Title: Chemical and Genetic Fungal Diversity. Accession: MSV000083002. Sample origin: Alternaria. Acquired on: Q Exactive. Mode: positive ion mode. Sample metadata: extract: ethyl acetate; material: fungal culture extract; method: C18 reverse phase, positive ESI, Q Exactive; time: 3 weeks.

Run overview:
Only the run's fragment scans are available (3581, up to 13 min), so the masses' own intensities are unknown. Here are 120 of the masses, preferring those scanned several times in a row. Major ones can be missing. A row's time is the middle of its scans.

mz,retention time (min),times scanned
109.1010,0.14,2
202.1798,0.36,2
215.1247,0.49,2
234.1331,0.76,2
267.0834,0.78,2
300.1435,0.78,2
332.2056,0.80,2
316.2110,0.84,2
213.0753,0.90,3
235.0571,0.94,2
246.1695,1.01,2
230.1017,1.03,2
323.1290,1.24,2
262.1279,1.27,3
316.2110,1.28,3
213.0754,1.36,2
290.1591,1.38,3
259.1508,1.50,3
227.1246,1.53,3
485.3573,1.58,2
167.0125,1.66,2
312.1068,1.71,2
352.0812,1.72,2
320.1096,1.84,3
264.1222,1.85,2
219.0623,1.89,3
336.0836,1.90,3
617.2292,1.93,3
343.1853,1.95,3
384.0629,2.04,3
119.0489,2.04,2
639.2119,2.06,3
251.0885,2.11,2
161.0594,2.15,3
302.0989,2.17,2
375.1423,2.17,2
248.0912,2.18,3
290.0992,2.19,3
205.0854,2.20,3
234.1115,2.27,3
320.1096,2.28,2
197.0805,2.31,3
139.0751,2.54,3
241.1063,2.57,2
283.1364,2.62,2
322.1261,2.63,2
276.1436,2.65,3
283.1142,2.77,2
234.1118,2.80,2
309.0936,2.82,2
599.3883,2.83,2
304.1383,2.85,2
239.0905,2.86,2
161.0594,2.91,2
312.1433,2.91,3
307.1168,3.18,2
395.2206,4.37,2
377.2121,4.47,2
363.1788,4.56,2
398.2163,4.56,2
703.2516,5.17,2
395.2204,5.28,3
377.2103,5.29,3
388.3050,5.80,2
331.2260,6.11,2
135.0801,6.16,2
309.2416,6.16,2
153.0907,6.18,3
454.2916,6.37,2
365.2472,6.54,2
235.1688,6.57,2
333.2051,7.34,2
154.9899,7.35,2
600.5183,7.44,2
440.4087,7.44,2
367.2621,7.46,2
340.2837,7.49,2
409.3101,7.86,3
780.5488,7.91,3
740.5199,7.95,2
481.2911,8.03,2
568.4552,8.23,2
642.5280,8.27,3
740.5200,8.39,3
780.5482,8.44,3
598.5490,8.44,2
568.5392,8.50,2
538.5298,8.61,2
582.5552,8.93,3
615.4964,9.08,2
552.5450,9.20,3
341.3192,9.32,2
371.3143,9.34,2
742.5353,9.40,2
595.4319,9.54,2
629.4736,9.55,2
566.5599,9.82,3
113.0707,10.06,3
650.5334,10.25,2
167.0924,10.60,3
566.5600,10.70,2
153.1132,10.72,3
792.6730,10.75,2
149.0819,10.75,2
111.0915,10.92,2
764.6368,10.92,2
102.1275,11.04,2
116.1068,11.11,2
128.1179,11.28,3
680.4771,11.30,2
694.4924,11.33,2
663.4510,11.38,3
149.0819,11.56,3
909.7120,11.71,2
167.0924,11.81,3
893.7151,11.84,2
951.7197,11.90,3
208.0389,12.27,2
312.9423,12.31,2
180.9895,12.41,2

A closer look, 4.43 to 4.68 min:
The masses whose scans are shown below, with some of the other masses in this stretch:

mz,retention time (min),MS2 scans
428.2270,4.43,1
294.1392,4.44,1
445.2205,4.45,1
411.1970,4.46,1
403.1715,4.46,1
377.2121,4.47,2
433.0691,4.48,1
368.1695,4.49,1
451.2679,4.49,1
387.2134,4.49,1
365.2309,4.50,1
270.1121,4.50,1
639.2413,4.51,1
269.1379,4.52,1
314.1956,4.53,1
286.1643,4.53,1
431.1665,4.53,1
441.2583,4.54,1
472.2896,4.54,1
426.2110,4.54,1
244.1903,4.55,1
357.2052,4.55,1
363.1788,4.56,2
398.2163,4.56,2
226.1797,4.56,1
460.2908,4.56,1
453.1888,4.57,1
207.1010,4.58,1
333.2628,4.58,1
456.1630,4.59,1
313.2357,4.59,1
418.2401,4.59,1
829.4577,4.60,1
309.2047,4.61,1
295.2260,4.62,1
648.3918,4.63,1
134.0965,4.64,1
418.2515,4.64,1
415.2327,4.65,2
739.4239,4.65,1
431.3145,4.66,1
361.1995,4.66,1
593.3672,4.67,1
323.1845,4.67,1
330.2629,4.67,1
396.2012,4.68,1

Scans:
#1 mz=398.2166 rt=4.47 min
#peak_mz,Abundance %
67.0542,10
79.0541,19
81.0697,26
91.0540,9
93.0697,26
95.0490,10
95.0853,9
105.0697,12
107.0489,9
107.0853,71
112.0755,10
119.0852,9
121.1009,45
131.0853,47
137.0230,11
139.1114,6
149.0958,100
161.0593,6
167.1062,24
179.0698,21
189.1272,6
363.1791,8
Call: Fragment formulas: 149.0958 C10H13O+, 131.0853 C10H11+, 107.0853 C8H11+. C20H32NO7+; most likely C20H28O7 as [M+NH4]+. No structure assigned. Estimated probability 0.99.

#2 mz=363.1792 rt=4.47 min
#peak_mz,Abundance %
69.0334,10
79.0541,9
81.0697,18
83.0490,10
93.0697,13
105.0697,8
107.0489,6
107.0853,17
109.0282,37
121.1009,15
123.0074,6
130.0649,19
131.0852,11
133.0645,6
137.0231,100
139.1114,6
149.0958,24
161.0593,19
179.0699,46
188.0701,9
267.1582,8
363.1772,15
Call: Appears at about the same time as scan 1, and the two masses fit one molecule, C20H28O7, as [M+NH4]+ there and [M+H-H2O]+ here. That would make the ion C20H27O6+.

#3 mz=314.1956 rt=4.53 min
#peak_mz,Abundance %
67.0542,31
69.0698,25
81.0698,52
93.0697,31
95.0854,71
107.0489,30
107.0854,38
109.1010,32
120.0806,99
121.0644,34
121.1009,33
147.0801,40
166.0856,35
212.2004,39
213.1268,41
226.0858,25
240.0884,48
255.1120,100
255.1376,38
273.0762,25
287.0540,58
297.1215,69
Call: Peaks explained: 213.1268 C15H17O+, 212.2004 C13H26NO+, 147.0801 C10H11O+, 107.0854 C8H11+, 95.0854 C7H11+, 81.0698 C6H9+. Best ion formula, uncertain: C16H28NO5+. Estimated probability 0.57.

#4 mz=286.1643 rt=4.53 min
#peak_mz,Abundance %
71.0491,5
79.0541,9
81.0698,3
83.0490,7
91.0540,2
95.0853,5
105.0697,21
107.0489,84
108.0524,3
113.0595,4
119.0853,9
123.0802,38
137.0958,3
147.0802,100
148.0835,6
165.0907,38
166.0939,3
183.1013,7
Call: C14H24NO5+; most likely C14H20O5 as [M+NH4]+. No structure assigned. Estimated probability 0.97.

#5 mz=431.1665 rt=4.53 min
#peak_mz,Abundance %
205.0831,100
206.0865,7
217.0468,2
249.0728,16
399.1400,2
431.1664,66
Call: Peaks explained: 249.0728 C11H14NaO5+, 205.0831 C10H14NaO3+. C21H28NaO8+; most likely C21H28O8 as [M+Na]+. No structure assigned. Estimated probability 0.97.

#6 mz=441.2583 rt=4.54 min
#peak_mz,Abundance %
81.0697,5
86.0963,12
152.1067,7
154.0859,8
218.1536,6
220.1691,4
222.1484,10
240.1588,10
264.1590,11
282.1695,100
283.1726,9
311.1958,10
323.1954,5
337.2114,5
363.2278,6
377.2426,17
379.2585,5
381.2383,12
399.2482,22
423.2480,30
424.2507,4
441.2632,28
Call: C22H37N2O7+ fits the precursor's mass; [M+H]+ of C22H36N2O7. Structure not assigned.

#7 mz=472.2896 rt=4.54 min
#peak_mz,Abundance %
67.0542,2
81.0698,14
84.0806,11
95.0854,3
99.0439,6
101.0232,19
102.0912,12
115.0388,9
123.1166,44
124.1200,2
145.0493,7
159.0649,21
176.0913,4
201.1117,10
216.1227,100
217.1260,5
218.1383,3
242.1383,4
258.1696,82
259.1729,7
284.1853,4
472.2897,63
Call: Best ion formula, uncertain: C24H42NO8+. This scan alone may not settle the call. Estimated probability 0.77.

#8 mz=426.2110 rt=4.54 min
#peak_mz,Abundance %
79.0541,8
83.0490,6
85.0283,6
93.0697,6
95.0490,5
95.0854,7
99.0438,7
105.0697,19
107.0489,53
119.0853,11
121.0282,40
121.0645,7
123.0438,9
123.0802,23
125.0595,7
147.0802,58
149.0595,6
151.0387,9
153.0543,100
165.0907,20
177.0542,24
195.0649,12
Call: Elutes with scan 5, and together they fit one molecule, C21H28O8, as [M+Na]+ there and [M+NH4]+ here. That would make the ion C21H32NO8+.

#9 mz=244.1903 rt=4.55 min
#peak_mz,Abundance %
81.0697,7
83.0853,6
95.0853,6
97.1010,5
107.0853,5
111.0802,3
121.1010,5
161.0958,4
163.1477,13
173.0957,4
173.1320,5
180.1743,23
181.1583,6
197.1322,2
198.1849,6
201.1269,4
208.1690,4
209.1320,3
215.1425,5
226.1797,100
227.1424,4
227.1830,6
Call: Peaks explained: 226.1797 C13H24NO2+, 180.1743 C12H22N+, 163.1477 C12H19+, 81.0697 C6H9+. C13H26NO3+; most likely C13H25NO3 as [M+H]+. No structure assigned. Estimated probability 0.97. Likely class: Fatty Acyls.
Candidates for C13H25NO3 [M+H]+, with the chance of each:
  13-amino-13-oxotridecanoic acid, NC(=O)CCCCCCCCCCCC(=O)O (in silico) 21%
  none of these 79%

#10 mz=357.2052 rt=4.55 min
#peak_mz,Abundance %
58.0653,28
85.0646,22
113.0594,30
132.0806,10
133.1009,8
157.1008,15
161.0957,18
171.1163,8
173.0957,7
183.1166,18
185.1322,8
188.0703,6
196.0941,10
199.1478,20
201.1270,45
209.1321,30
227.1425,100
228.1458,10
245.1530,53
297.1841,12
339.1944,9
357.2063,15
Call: Composition C22H29O4+; not identified further. Estimated probability 0.99.

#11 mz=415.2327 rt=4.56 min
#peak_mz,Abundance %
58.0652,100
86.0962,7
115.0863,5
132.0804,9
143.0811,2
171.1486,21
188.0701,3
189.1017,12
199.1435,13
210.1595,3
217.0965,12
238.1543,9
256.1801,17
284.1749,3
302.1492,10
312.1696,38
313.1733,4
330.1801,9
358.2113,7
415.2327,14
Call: [M+H]+ of Tentoxin (C22H30N4O4); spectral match. CC(C)CC1NC(=O)C(C)N(C)C(=O)CNC(=O)C(=Cc2ccccc2)N(C)C1=O Stereochemistry is not determined.

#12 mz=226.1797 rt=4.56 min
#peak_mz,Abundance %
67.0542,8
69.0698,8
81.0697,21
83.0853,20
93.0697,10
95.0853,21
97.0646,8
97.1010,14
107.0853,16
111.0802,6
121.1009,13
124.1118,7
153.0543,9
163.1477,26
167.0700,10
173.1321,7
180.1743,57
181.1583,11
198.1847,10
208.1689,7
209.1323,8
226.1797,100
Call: Appears at about the same time as scan 9, and together they fit one molecule, C13H25NO3, as [M+H]+ there and [M+H-H2O]+ here. So this ion is probably C13H24NO2+.

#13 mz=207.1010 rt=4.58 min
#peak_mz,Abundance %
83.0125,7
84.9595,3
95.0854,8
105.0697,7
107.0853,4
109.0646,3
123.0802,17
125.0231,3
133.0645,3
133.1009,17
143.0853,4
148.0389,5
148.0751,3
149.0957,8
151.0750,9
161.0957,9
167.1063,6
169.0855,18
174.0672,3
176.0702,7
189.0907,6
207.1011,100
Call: Formula only (level 4): ion C12H15O3+; adduct uncertain.

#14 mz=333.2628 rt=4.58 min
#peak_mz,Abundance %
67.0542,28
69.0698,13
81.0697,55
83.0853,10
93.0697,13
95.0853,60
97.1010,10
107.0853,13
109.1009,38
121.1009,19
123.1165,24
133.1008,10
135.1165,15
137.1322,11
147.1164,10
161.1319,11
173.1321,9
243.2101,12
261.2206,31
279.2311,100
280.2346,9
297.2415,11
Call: C18H37O5+; most likely C18H36O5 as [M+H]+. No structure assigned. Estimated probability 0.97. Likely class: Fatty Acyls.
Candidates for C18H36O5 [M+H]+, with the chance of each:
  CCCCCC(O)C(O)CC(O)CCCCCCCCC(=O)O (in silico) 5%
  9,10,13-trihydroxystearic acid, CCCCCC(O)CCC(O)C(O)CCCCCCCC(=O)O 4%
  9,12,13-trihydroxyoctadecanoic acid, CCCCCC(O)C(O)CCC(O)CCCCCCCC(=O)O (in silico) 3%
  none of these 88%

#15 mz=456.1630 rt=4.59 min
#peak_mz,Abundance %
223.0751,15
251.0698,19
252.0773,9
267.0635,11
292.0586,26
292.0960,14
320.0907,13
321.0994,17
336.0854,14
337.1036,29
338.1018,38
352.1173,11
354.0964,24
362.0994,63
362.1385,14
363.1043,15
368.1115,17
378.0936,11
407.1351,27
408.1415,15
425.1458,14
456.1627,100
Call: Unassigned.

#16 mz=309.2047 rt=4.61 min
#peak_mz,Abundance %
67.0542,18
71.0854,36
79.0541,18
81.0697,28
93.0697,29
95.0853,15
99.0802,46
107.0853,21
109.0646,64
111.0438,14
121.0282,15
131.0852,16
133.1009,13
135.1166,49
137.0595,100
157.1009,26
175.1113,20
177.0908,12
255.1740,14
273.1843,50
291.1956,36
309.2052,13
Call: Composition C18H29O4+; not identified further. Estimated probability 1.00.

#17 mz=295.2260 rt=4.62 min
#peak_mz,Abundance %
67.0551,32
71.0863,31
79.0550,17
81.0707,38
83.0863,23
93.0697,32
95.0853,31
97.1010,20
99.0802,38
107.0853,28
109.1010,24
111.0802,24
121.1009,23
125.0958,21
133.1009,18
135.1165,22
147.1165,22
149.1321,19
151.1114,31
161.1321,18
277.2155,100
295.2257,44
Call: Composition C18H31O3+; not identified further. Estimated probability 1.00.

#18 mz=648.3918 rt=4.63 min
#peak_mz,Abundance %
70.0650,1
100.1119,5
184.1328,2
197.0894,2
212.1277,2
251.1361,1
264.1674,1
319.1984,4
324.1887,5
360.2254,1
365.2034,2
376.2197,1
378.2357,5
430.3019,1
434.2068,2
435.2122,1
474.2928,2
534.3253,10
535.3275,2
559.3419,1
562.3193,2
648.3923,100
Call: Assigned product ions: 534.3253 C25H45N5NaO6+, 378.2357 C18H33N3NaO4+. C31H55N5NaO8+; most likely C31H55N5O8 as [M+Na]+. No structure assigned. Estimated probability 0.98. Likely class: Peptidomimetics.

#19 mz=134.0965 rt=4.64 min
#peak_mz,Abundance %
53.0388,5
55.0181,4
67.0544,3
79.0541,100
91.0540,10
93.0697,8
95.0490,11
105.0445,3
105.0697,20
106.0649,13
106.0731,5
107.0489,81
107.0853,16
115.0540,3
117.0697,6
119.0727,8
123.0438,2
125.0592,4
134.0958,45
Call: Composition C9H12N+; not identified further. Estimated probability 1.00.

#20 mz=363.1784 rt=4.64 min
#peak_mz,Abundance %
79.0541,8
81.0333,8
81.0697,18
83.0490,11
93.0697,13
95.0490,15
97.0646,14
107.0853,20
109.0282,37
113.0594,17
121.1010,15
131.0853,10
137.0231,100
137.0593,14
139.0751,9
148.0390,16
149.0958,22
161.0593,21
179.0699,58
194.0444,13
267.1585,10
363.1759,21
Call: Appears at about the same time as scan 1, and together they fit one molecule, C20H28O7, as [M+NH4]+ there and [M+H-H2O]+ here. So this ion is probably C20H27O6+.

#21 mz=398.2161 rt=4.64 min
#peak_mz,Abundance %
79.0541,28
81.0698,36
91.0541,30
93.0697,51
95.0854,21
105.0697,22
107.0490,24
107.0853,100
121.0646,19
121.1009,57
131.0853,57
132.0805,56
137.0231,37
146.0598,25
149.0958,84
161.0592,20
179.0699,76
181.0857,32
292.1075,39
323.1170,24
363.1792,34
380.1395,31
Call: Composition C20H32NO7+; not identified further. Estimated probability 1.00.

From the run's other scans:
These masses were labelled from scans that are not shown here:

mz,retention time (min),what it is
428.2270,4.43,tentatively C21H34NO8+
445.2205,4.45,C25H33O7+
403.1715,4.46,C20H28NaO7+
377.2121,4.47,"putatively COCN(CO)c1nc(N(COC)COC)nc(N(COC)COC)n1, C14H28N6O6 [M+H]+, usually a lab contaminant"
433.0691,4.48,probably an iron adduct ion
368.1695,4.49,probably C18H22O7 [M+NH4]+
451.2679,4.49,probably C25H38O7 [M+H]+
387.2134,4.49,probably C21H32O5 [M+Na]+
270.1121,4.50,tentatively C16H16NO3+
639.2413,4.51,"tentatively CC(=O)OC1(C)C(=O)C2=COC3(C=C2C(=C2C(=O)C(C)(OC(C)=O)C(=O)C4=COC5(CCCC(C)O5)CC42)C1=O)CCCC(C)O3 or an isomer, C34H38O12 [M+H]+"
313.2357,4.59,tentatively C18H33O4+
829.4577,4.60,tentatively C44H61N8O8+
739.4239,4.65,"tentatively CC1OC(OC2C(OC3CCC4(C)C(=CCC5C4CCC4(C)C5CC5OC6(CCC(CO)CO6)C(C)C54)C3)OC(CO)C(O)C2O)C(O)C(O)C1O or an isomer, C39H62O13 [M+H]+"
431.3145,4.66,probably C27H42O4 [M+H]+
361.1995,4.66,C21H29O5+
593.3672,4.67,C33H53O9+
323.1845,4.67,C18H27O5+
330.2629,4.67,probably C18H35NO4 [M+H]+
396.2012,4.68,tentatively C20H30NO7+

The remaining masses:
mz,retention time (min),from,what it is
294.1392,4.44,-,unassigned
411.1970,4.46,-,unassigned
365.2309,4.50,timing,probably [M+H]+ of the molecule that gives 387.2134 (C21H32O5)
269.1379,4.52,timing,probably [M+H]+ of the molecule that gives 286.1643 (C14H20O5)
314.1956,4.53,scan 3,tentatively C16H28NO5+
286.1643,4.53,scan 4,probably C14H20O5 [M+NH4]+
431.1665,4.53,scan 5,probably C21H28O8 [M+Na]+
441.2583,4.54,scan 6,probably C22H36N2O7 [M+H]+
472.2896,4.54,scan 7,tentatively C24H42NO8+
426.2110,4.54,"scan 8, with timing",probably [M+NH4]+ of the molecule that gives 431.1665 (C21H28O8)
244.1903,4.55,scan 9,probably C13H25NO3 [M+H]+
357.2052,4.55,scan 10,C22H29O4+
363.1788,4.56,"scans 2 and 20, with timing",probably [M+H-H2O]+ of the molecule that gives 398.2163 (C20H28O7)
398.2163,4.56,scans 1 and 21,probably C20H28O7 [M+NH4]+
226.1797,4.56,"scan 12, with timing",probably [M+H-H2O]+ of the molecule that gives 244.1903 (C13H25NO3)
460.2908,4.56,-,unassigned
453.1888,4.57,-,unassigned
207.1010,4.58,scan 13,C12H15O3+
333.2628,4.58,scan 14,probably C18H36O5 [M+H]+
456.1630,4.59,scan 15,unassigned
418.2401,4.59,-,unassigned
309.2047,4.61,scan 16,C18H29O4+
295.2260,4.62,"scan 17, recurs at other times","C18H31O3+ (perhaps background, or a peak's tail)"
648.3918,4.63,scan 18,probably C31H55N5O8 [M+Na]+
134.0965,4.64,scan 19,C9H12N+
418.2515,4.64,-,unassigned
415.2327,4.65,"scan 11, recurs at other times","putatively Tentoxin or an isomer, C22H30N4O4 [M+H]+ (perhaps background, or a peak's tail)"

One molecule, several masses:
- At 4.49 min, 2 masses probably come from one molecule, C21H32O5: 387.2134 [M+Na]+ and 365.2309 [M+H]+.
- At 4.53 min, 2 masses probably come from one molecule, C14H20O5: 286.1643 [M+NH4]+ and 269.1379 [M+H]+.
- At 4.53 min, 2 masses probably come from one molecule, C21H28O8: 431.1665 [M+Na]+ and 426.2110 [M+NH4]+.
- At 4.55 min, 2 masses probably come from one molecule, C13H25NO3: 244.1903 [M+H]+ and 226.1797 [M+H-H2O]+.
- At 4.56 min, 2 masses probably come from one molecule, C20H28O7: 398.2163 [M+NH4]+ and 363.1788 [M+H-H2O]+.